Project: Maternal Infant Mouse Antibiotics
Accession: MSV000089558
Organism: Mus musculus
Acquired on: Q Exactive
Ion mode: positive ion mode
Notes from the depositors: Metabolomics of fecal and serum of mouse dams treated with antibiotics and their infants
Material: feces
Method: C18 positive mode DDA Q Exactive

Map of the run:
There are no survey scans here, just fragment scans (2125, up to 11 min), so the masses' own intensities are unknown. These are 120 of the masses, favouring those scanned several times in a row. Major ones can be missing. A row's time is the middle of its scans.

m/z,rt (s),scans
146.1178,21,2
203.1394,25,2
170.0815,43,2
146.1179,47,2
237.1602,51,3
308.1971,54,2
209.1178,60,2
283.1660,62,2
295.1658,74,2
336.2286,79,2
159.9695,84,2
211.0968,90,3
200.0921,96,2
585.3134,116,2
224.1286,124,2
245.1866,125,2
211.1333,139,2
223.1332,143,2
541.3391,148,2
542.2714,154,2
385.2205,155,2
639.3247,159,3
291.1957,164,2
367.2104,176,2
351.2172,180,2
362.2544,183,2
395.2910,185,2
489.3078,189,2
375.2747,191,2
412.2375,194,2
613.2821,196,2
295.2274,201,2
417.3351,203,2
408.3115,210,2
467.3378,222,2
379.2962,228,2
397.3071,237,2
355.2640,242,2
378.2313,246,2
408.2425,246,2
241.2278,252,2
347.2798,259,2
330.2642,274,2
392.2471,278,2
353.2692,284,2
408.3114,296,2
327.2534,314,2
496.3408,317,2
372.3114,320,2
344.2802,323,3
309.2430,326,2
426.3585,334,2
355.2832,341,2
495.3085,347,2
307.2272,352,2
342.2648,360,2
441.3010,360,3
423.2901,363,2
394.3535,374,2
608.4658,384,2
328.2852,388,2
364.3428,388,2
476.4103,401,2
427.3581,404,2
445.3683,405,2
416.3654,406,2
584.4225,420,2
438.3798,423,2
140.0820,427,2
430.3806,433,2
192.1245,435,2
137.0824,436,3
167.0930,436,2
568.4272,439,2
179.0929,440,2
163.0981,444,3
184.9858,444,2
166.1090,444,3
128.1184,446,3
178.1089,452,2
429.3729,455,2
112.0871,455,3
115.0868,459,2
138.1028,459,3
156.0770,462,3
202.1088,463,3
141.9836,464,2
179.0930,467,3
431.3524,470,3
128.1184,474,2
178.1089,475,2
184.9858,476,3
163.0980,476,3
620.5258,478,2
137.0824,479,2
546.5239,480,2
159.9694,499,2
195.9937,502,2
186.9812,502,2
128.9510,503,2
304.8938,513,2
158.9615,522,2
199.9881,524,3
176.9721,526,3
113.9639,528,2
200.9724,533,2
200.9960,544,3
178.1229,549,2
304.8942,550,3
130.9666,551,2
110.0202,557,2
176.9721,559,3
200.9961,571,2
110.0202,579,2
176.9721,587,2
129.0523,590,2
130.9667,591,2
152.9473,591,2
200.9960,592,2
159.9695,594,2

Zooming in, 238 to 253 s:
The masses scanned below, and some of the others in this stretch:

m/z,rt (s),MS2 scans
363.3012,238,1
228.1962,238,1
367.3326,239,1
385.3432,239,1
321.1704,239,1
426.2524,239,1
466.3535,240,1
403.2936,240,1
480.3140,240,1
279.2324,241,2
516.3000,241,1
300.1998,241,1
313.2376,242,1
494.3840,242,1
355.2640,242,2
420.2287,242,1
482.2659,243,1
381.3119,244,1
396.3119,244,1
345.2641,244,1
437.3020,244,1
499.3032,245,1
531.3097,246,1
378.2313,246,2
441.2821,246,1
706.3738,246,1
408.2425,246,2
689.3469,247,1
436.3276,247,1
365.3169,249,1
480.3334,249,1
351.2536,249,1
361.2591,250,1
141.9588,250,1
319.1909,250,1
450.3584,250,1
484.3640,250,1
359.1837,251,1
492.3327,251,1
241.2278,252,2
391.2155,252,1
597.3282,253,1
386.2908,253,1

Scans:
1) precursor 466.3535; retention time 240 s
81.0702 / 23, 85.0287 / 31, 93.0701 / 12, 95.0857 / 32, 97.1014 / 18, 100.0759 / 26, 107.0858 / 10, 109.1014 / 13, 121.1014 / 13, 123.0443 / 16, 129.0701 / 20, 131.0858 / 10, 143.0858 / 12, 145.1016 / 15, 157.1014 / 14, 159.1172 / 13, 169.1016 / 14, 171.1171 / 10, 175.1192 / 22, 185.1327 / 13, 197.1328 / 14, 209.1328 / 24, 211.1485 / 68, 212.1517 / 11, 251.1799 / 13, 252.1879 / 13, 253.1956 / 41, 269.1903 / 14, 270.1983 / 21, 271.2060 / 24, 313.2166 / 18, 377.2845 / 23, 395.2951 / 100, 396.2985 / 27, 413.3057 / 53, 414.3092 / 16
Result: Composition C27H48NO5+; not identified further. (p = 1.00). Likely class: Steroids and steroid derivatives.
Peaks: 81.0702 C6H9+; 85.0287 C4H5O2+; 93.0701 C7H9+; 95.0857 C7H11+; 97.1014 C7H13+; 107.0858 C8H11+; 109.1014 C8H13+; 123.0443 C7H7O2+; 129.0701 C10H9+; 131.0858 C10H11+; 143.0858 C11H11+; 145.1016 C11H13+; 157.1014 C12H13+; 159.1172 C12H15+; 169.1016 C13H13+; 171.1171 C13H15+; 185.1327 C14H17+; 197.1328 C15H17+; 209.1328 C16H17+; 211.1485 C16H19+; 251.1799 C19H23+; 252.1879 C19H24+•; 253.1956 C19H25+; 377.2845 C27H37O+; 395.2951 C27H39O2+; 413.3057 C27H41O3+ (loss of 2 H2O + NH3)

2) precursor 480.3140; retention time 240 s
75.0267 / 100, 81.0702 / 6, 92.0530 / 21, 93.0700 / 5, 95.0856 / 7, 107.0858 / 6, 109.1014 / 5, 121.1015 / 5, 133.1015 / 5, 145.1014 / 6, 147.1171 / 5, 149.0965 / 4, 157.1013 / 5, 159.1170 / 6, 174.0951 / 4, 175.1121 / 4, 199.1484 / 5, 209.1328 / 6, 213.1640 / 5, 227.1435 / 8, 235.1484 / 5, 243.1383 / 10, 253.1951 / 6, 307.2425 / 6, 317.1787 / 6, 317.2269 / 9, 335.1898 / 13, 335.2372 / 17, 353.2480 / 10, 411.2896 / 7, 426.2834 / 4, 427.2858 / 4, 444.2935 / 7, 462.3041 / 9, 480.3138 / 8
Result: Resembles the [M+H]+ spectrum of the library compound (CSCCNC1CCC2(C)C(C1)CC(O)C1C2CC(O)C2(C)C(C(C)CCC(=O)O)CCC12, m/z 482.3299); the precursor differs by -H2. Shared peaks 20, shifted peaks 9. Likely C27H45NO4S, observed as [M+H]+. The scaffold is a hypothesis.
Peaks: 75.0267 C3H7S+; 81.0702 C6H9+; 92.0530 C3H10NS+; 93.0700 C7H9+; 95.0856 C7H11+; 107.0858 C8H11+; 109.1014 C8H13+; 133.1015 C10H13+; 145.1014 C11H13+; 147.1171 C11H15+; 157.1013 C12H13+; 159.1170 C12H15+; 199.1484 C15H19+; 209.1328 C16H17+; 213.1640 C16H21+; 227.1435 C16H19O+; 243.1383 C16H19O2+; 317.2269 C24H29+; 335.2372 C24H31O+; 353.2480 C24H33O2+; 444.2935 C27H42NO2S+ (loss of 2 H2O); 462.3041 C27H44NO3S+ (loss of H2O); 480.3138 C27H46NO4S+ (precursor)

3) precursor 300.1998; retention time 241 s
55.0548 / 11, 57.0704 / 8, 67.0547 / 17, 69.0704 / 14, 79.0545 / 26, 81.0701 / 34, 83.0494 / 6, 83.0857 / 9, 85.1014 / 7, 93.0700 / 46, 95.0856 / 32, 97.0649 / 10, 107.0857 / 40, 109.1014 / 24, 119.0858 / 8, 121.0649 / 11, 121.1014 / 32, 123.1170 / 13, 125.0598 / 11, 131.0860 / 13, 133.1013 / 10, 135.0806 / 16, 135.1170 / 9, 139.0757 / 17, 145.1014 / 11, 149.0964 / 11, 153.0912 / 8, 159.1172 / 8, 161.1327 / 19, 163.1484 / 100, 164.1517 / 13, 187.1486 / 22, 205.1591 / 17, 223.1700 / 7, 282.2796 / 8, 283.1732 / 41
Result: Composition C16H30NO2S+; not identified further. (p = 0.93).
Peaks: 55.0548 C4H7+; 57.0704 C4H9+; 67.0547 C5H7+; 69.0704 C5H9+; 79.0545 C6H7+; 81.0701 C6H9+; 83.0494 C5H7O+; 83.0857 C6H11+; 85.1014 C6H13+; 93.0700 C7H9+; 95.0856 C7H11+; 97.0649 C6H9O+; 107.0857 C8H11+; 109.1014 C8H13+; 119.0858 C9H11+; 121.0649 C8H9O+; 123.1170 C9H15+; 125.0598 C7H9O2+; 131.0860 C10H11+; 133.1013 C10H13+; 135.0806 C9H11O+; 135.1170 C10H15+; 139.0757 C8H11O2+; 145.1014 C11H13+; 149.0964 C10H13O+; 153.0912 C9H13O2+; 159.1172 C12H15+; 161.1327 C12H17+; 163.1484 C12H19+; 187.1486 C14H19+; 205.1591 C14H21O+; 223.1700 C14H23O2+ (loss of C2H7NS); 283.1732 C16H27O2S+ (loss of NH3)

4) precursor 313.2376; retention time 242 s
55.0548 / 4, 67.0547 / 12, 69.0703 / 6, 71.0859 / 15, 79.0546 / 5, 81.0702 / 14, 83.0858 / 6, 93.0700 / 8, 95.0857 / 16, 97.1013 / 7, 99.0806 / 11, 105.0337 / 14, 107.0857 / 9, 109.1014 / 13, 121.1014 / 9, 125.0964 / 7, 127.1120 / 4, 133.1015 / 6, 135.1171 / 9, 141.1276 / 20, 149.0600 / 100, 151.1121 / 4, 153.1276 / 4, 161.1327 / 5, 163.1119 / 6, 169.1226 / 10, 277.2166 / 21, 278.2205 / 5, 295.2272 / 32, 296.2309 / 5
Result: Ion C18H33O4+, likely [M+H]+ of C18H32O4; structure open. (p = 0.80).
Peaks: 55.0548 C4H7+; 67.0547 C5H7+; 69.0703 C5H9+; 71.0859 C5H11+; 79.0546 C6H7+; 81.0702 C6H9+; 83.0858 C6H11+; 93.0700 C7H9+; 95.0857 C7H11+; 97.1013 C7H13+; 99.0806 C6H11O+; 105.0337 C7H5O+; 107.0857 C8H11+; 109.1014 C8H13+; 125.0964 C8H13O+; 127.1120 C8H15O+; 133.1015 C10H13+; 135.1171 C10H15+; 141.1276 C9H17O+; 149.0600 C9H9O2+; 151.1121 C10H15O+; 153.1276 C10H17O+; 161.1327 C12H17+; 163.1119 C11H15O+; 169.1226 C10H17O2+; 277.2166 C18H29O2+ (loss of 2 H2O); 295.2272 C18H31O3+ (loss of H2O)

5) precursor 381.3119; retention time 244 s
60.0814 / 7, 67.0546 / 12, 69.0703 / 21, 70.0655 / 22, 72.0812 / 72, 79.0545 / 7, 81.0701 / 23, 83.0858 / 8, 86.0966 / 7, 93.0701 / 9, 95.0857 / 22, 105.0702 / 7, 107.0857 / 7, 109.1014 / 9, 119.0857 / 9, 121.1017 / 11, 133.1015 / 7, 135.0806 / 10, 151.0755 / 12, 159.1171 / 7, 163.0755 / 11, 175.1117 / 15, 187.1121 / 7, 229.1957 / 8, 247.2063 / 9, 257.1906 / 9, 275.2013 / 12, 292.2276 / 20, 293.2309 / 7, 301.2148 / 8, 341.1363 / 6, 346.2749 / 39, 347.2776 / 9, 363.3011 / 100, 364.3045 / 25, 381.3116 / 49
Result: Composition C22H41N2O3+; not identified further. (p = 0.92).
Peaks: 60.0814 C3H10N+; 67.0546 C5H7+; 69.0703 C5H9+; 70.0655 C4H8N+; 72.0812 C4H10N+; 79.0545 C6H7+; 81.0701 C6H9+; 83.0858 C6H11+; 86.0966 C5H12N+; 93.0701 C7H9+; 95.0857 C7H11+; 105.0702 C8H9+; 107.0857 C8H11+; 109.1014 C8H13+; 119.0857 C9H11+; 133.1015 C10H13+; 135.0806 C9H11O+; 151.0755 C9H11O2+; 159.1171 C12H15+; 163.0755 C10H11O2+; 175.1117 C12H15O+; 187.1121 C13H15O+; 247.2063 C17H27O+; 292.2276 C18H30NO2+ (loss of C4H11NO); 346.2749 C22H36NO2+ (loss of H2O + NH3); 363.3011 C22H39N2O2+ (loss of H2O); 381.3116 C22H41N2O3+ (precursor)

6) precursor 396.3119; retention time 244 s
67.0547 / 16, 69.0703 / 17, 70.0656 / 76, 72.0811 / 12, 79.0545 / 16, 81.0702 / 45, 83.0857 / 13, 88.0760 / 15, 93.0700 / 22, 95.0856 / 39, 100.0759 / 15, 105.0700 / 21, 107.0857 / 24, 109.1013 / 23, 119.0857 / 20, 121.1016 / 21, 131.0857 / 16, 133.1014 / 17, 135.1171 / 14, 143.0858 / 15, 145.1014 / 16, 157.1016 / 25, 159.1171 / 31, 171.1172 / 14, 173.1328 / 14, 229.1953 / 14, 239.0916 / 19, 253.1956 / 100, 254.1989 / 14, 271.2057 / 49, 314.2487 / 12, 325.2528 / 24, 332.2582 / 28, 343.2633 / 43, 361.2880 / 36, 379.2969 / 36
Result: Composition C23H42NO4+; not identified further. (p = 0.91). Likely class: Steroids and steroid derivatives.
Peaks: 67.0547 C5H7+; 69.0703 C5H9+; 79.0545 C6H7+; 81.0702 C6H9+; 83.0857 C6H11+; 93.0700 C7H9+; 95.0856 C7H11+; 105.0700 C8H9+; 107.0857 C8H11+; 109.1013 C8H13+; 119.0857 C9H11+; 131.0857 C10H11+; 133.1014 C10H13+; 135.1171 C10H15+; 143.0858 C11H11+; 145.1014 C11H13+; 157.1016 C12H13+; 159.1171 C12H15+; 171.1172 C13H15+; 173.1328 C13H17+; 314.2487 C21H32NO+; 325.2528 C23H33O+; 332.2582 C21H34NO2+; 343.2633 C23H35O2+ (loss of 2 H2O + NH3)

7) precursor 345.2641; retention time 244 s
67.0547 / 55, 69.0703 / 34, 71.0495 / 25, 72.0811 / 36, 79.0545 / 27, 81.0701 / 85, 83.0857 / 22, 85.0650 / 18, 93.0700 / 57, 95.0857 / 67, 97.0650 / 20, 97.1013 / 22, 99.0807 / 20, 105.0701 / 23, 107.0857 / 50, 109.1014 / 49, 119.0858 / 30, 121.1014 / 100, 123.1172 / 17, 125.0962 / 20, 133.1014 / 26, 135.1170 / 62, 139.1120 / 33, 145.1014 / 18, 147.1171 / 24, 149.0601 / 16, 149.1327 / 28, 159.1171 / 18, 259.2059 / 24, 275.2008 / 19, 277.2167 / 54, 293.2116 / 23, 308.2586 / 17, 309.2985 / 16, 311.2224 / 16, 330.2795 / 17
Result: Ion C19H37O5+, likely [M+H]+ of C19H36O5; structure open. (p = 0.97). Likely class: Fatty Acyls.
Peaks: 67.0547 C5H7+; 69.0703 C5H9+; 71.0495 C4H7O+; 79.0545 C6H7+; 81.0701 C6H9+; 83.0857 C6H11+; 85.0650 C5H9O+; 93.0700 C7H9+; 95.0857 C7H11+; 97.0650 C6H9O+; 97.1013 C7H13+; 99.0807 C6H11O+; 105.0701 C8H9+; 107.0857 C8H11+; 109.1014 C8H13+; 119.0858 C9H11+; 123.1172 C9H15+; 125.0962 C8H13O+; 133.1014 C10H13+; 135.1170 C10H15+; 139.1120 C9H15O+; 145.1014 C11H13+; 147.1171 C11H15+; 149.0601 C9H9O2+; 149.1327 C11H17+; 159.1171 C12H15+; 259.2059 C18H27O+; 275.2008 C18H27O2+; 277.2167 C18H29O2+; 293.2116 C18H29O3+; 311.2224 C18H31O4+

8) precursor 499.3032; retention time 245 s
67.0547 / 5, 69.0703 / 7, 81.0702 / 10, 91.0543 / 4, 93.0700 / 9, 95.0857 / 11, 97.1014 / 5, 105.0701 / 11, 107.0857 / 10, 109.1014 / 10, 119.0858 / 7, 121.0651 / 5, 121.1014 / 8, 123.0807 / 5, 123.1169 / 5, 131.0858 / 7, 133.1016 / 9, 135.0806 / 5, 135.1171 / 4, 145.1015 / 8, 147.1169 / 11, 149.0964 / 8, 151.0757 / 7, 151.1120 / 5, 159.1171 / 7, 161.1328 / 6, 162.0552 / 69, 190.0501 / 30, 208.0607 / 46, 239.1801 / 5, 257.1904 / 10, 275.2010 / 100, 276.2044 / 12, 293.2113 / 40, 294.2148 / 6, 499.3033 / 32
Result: Small ions: 161.1328 C12H17+, 159.1171 C12H15+, 151.1120 C10H15O+, 151.0757 C9H11O2+, 149.0964 C10H13O+, 147.1169 C11H15+, 145.1015 C11H13+, 135.0806 C9H11O+, 133.1016 C10H13+, 131.0858 C10H11+, 123.0807 C8H11O+, 121.0651 C8H9O+, 119.0858 C9H11+, 109.1014 C8H13+, 107.0857 C8H11+, 105.0701 C8H9+, 95.0857 C7H11+, 93.0700 C7H9+, 81.0702 C6H9+, 69.0703 C5H9+. Formula: undetermined. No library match.

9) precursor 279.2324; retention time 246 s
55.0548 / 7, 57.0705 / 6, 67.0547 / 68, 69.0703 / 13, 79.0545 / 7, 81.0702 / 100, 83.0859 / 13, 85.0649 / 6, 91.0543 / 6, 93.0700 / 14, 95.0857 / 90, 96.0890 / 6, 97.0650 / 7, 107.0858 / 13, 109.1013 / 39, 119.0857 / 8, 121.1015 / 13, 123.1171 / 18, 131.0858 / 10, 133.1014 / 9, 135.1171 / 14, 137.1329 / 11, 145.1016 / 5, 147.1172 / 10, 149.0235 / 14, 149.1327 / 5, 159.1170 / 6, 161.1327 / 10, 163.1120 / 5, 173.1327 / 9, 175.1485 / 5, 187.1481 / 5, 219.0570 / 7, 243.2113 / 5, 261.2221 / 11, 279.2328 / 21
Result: Composition C18H31O2+; not identified further. (p = 1.00). Likely class: Fatty Acyls.
Peaks: 55.0548 C4H7+; 57.0705 C4H9+; 67.0547 C5H7+; 69.0703 C5H9+; 79.0545 C6H7+; 81.0702 C6H9+; 83.0859 C6H11+; 85.0649 C5H9O+; 91.0543 C7H7+; 93.0700 C7H9+; 95.0857 C7H11+; 97.0650 C6H9O+; 107.0858 C8H11+; 109.1013 C8H13+; 119.0857 C9H11+; 123.1171 C9H15+; 131.0858 C10H11+; 133.1014 C10H13+; 135.1171 C10H15+; 137.1329 C10H17+; 145.1016 C11H13+; 147.1172 C11H15+; 149.1327 C11H17+; 161.1327 C12H17+; 163.1120 C11H15O+; 175.1485 C13H19+; 243.2113 C18H27+ (loss of 2 H2O); 261.2221 C18H29O+ (loss of H2O); 279.2328 C18H31O2+ (precursor)

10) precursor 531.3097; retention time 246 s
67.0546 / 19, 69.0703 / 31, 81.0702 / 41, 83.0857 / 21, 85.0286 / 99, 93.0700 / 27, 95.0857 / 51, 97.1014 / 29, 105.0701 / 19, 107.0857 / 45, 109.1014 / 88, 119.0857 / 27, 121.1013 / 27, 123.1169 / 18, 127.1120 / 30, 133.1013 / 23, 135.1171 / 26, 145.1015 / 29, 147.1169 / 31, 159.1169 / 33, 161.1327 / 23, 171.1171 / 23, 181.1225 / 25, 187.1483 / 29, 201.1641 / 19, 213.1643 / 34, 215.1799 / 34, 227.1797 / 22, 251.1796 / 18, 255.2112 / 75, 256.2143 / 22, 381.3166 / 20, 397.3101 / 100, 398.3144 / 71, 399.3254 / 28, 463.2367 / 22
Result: Small ions: 171.1171 C13H15+, 161.1327 C12H17+, 159.1169 C12H15+, 147.1169 C11H15+, 145.1015 C11H13+, 135.1171 C10H15+, 133.1013 C10H13+, 127.1120 C8H15O+, 123.1169 C9H15+, 119.0857 C9H11+, 109.1014 C8H13+, 107.0857 C8H11+, 105.0701 C8H9+, 97.1014 C7H13+, 95.0857 C7H11+, 93.0700 C7H9+, 85.0286 C4H5O2+, 83.0857 C6H11+, 81.0702 C6H9+, 69.0703 C5H9+, 67.0546 C5H7+. Formula: undetermined. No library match.

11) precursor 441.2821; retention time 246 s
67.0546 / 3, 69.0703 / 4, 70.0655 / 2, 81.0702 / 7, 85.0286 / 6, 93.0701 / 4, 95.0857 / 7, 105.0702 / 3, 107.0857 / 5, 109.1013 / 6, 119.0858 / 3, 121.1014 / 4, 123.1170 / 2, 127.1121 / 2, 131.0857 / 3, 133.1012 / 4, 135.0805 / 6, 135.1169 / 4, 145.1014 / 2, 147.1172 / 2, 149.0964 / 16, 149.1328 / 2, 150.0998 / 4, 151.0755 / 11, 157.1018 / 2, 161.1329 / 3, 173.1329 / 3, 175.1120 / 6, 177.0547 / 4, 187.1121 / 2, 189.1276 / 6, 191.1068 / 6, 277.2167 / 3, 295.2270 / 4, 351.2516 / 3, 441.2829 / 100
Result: Small ions: 173.1329 C13H17+, 161.1329 C12H17+, 157.1018 C12H13+, 149.1328 C11H17+, 149.0964 C10H13O+, 147.1172 C11H15+, 145.1014 C11H13+, 135.1169 C10H15+, 135.0805 C9H11O+, 133.1012 C10H13+, 131.0857 C10H11+, 127.1121 C8H15O+, 123.1170 C9H15+, 119.0858 C9H11+, 109.1013 C8H13+, 107.0857 C8H11+, 105.0702 C8H9+, 95.0857 C7H11+, 93.0701 C7H9+, 85.0286 C4H5O2+, 81.0702 C6H9+, 70.0655 C4H8N+, 69.0703 C5H9+, 67.0546 C5H7+. Formula: undetermined. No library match.

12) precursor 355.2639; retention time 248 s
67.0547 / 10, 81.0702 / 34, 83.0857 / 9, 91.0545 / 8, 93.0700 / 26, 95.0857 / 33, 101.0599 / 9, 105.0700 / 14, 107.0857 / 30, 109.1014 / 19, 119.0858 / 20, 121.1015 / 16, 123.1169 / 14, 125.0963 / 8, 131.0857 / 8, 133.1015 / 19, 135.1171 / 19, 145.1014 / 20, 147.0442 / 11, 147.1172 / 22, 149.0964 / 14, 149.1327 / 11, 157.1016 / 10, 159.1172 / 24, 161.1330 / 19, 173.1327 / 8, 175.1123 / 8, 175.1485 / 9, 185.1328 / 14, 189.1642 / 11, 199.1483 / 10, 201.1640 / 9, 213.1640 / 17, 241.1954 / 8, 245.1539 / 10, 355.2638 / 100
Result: Composition C24H35O2+; not identified further. (p = 1.00). Likely class: Steroids and steroid derivatives.
Peaks: 67.0547 C5H7+; 81.0702 C6H9+; 83.0857 C6H11+; 91.0545 C7H7+; 93.0700 C7H9+; 95.0857 C7H11+; 101.0599 C5H9O2+; 105.0700 C8H9+; 107.0857 C8H11+; 109.1014 C8H13+; 119.0858 C9H11+; 123.1169 C9H15+; 125.0963 C8H13O+; 131.0857 C10H11+; 133.1015 C10H13+; 135.1171 C10H15+; 145.1014 C11H13+; 147.0442 C9H7O2+; 147.1172 C11H15+; 149.0964 C10H13O+; 149.1327 C11H17+; 157.1016 C12H13+; 159.1172 C12H15+; 161.1330 C12H17+; 173.1327 C13H17+; 175.1123 C12H15O+; 175.1485 C13H19+; 185.1328 C14H17+; 189.1642 C14H21+; 199.1483 C15H19+; 201.1640 C15H21+; 213.1640 C16H21+; 241.1954 C18H25+; 245.1539 C16H21O2+; 355.2638 C24H35O2+ (precursor)

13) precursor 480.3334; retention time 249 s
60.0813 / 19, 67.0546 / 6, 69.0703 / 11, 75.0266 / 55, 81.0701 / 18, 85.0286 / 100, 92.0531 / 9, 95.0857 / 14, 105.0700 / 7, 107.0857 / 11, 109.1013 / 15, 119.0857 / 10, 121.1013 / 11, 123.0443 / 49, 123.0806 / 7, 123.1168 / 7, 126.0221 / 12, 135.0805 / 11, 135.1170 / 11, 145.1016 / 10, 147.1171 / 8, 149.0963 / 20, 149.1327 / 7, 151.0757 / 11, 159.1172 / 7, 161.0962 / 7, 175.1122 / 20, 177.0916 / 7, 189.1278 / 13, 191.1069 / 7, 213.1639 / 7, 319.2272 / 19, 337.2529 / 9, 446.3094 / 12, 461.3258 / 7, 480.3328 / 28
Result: acylcarnitine; CAR 20:4;O2; C27H45NO6; [M+H]+. The places of the oxygens and of any double bond are not determined.
Peaks: 60.0813 C3H10N+; 67.0546 C5H7+; 69.0703 C5H9+; 81.0701 C6H9+; 85.0286 C4H5O2+; 95.0857 C7H11+; 105.0700 C8H9+; 107.0857 C8H11+; 109.1013 C8H13+; 119.0857 C9H11+; 123.0443 C7H7O2+; 123.0806 C8H11O+; 123.1168 C9H15+; 135.0805 C9H11O+; 135.1170 C10H15+; 145.1016 C11H13+; 147.1171 C11H15+; 149.0963 C10H13O+; 149.1327 C11H17+; 151.0757 C9H11O2+; 159.1172 C12H15+; 161.0962 C11H13O+; 175.1122 C12H15O+; 177.0916 C11H13O2+; 189.1278 C13H17O+; 191.1069 C12H15O2+; 213.1639 C16H21+; 319.2272 C20H31O3+; 337.2529 C24H33O+; 480.3328 C27H46NO6+ (precursor)

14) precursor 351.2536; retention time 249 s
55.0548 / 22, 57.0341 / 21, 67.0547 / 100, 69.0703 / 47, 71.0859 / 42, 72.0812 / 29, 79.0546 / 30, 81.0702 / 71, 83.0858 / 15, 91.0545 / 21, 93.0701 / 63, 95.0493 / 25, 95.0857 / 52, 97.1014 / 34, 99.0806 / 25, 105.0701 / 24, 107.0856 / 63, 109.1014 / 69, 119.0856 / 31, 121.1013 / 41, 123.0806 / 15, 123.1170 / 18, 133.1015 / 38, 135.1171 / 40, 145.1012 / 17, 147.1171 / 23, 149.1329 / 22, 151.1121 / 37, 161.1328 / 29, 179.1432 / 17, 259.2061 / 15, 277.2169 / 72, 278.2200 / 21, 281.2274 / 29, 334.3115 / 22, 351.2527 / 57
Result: Composition C21H35O4+; not identified further. (p = 1.00).
Peaks: 55.0548 C4H7+; 57.0341 C3H5O+; 67.0547 C5H7+; 69.0703 C5H9+; 71.0859 C5H11+; 79.0546 C6H7+; 81.0702 C6H9+; 83.0858 C6H11+; 91.0545 C7H7+; 93.0701 C7H9+; 95.0493 C6H7O+; 95.0857 C7H11+; 97.1014 C7H13+; 99.0806 C6H11O+; 105.0701 C8H9+; 107.0856 C8H11+; 109.1014 C8H13+; 119.0856 C9H11+; 123.0806 C8H11O+; 123.1170 C9H15+; 133.1015 C10H13+; 135.1171 C10H15+; 145.1012 C11H13+; 147.1171 C11H15+; 149.1329 C11H17+; 151.1121 C10H15O+; 161.1328 C12H17+; 179.1432 C12H19O+; 259.2061 C18H27O+ (loss of C3H8O3); 277.2169 C18H29O2+ (loss of C3H6O2); 351.2527 C21H35O4+ (precursor)

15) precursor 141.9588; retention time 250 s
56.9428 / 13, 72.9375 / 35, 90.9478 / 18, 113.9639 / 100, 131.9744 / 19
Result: Reads as inorganic or metal-containing ion. (p = 0.80)

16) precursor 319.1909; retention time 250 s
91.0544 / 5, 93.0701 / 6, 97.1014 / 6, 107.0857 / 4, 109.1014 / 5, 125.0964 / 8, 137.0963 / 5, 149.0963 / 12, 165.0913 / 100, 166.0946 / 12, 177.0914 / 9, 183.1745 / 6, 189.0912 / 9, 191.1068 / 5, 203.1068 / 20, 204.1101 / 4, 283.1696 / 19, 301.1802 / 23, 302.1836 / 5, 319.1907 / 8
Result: Composition C19H27O4+; not identified further. (p = 1.00).
Peaks: 91.0544 C7H7+; 93.0701 C7H9+; 97.1014 C7H13+; 107.0857 C8H11+; 109.1014 C8H13+; 125.0964 C8H13O+; 137.0963 C9H13O+; 149.0963 C10H13O+; 165.0913 C10H13O2+; 177.0914 C11H13O2+; 183.1745 C12H23O+; 189.0912 C12H13O2+; 191.1068 C12H15O2+; 203.1068 C13H15O2+; 283.1696 C19H23O2+ (loss of 2 H2O); 301.1802 C19H25O3+ (loss of H2O); 319.1907 C19H27O4+ (precursor)

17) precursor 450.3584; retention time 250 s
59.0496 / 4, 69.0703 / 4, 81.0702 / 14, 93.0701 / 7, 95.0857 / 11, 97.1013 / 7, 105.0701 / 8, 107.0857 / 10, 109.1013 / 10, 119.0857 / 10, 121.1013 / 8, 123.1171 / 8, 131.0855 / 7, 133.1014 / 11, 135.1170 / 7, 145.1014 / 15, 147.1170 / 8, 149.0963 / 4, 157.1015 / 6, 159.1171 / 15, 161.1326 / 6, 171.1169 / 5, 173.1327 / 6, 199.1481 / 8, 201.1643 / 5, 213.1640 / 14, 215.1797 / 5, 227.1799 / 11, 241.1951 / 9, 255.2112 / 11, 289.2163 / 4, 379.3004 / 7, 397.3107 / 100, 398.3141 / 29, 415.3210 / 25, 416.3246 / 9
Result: Ion C27H48NO4+, likely [M+NH4]+ of C27H44O4; structure open. (p = 0.90). Likely class: Steroids and steroid derivatives.
Peaks: 59.0496 C3H7O+; 69.0703 C5H9+; 81.0702 C6H9+; 93.0701 C7H9+; 95.0857 C7H11+; 97.1013 C7H13+; 105.0701 C8H9+; 107.0857 C8H11+; 109.1013 C8H13+; 119.0857 C9H11+; 123.1171 C9H15+; 131.0855 C10H11+; 133.1014 C10H13+; 135.1170 C10H15+; 145.1014 C11H13+; 147.1170 C11H15+; 149.0963 C10H13O+; 157.1015 C12H13+; 159.1171 C12H15+; 161.1326 C12H17+; 171.1169 C13H15+; 173.1327 C13H17+; 199.1481 C15H19+; 201.1643 C15H21+; 213.1640 C16H21+; 215.1797 C16H23+; 227.1799 C17H23+; 241.1951 C18H25+; 289.2163 C19H29O2+; 379.3004 C27H39O+; 397.3107 C27H41O2+ (loss of 2 H2O + NH3); 415.3210 C27H43O3+ (loss of H2O + NH3)
Chance of each structure for C27H44O4 [M+NH4]+: 3beta,7alpha-Dihydroxy-5-cholestenoate, CC(CCCC(C)C1CCC2C3C(O)C=C4CC(O)CCC4(C)C3CCC12C)C(=O)O 0.17; CC(CCCC(C)C1CCC2C3=CCC4CC(O)CCC4(C)C3CC(O)C21C)C(=O)O (in silico) 0.03; other 0.80

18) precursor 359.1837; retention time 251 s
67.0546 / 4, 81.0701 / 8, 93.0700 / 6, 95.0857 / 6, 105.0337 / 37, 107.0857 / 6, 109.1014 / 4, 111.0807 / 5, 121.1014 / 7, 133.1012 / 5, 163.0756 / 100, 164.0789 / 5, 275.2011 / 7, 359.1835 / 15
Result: Small ions: 133.1012 C10H13+, 111.0807 C7H11O+, 107.0857 C8H11+, 95.0857 C7H11+, 93.0700 C7H9+, 81.0701 C6H9+. Candidate ion formulas, none certain: C14H32O8P+ 0.21. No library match.

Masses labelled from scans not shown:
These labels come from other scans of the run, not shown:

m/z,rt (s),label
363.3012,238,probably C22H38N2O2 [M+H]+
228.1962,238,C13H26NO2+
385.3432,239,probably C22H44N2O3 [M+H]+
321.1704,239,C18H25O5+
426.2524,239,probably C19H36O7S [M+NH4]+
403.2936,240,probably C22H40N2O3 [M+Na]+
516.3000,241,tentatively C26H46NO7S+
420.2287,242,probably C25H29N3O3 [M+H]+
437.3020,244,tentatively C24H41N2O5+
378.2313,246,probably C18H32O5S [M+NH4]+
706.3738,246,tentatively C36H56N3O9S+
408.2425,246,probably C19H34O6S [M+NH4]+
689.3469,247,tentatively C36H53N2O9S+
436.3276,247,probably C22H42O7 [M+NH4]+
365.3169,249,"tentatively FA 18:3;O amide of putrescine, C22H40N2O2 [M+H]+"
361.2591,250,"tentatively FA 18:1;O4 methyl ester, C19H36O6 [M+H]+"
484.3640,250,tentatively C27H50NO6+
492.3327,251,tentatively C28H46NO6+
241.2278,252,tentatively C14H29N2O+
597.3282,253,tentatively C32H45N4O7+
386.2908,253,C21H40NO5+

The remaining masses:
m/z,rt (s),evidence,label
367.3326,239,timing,probably [M+H-H2O]+ of the molecule that gives 385.3432 (C22H44N2O3)
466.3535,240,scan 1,C27H48NO5+
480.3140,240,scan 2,probably C27H45NO4S [M+H]+
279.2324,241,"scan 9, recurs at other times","C18H31O2+ (perhaps background, or a peak's tail)"
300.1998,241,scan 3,C16H30NO2S+
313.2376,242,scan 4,probably C18H32O4 [M+H]+
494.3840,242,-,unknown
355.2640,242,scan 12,C24H35O2+
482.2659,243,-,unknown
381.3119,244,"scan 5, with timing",probably [M+H]+ of the molecule that gives 403.2936 (C22H40N2O3)
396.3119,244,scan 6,C23H42NO4+
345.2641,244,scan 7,probably C19H36O5 [M+H]+
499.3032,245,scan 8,unknown
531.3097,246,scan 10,unknown
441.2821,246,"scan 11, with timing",probably [M+Na]+ of the molecule that gives 436.3276 (C22H42O7)
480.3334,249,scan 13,"CAR 20:4;O2, C27H45NO6 [M+H]+"
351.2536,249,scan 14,C21H35O4+
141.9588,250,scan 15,probably an inorganic or metal-containing ion
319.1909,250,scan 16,C19H27O4+
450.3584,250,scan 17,probably C27H44O4 [M+NH4]+
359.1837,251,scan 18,unknown
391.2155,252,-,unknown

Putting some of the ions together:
- At 239 s, 2 masses probably come from one molecule, C22H44N2O3: 385.3432 [M+H]+ and 367.3326 [M+H-H2O]+.
- At 240 s, 2 masses probably come from one molecule, C22H40N2O3: 403.2936 [M+Na]+ and 381.3119 [M+H]+.
- At 247 s, 2 masses probably come from one molecule, C22H42O7: 436.3276 [M+NH4]+ and 441.2821 [M+Na]+.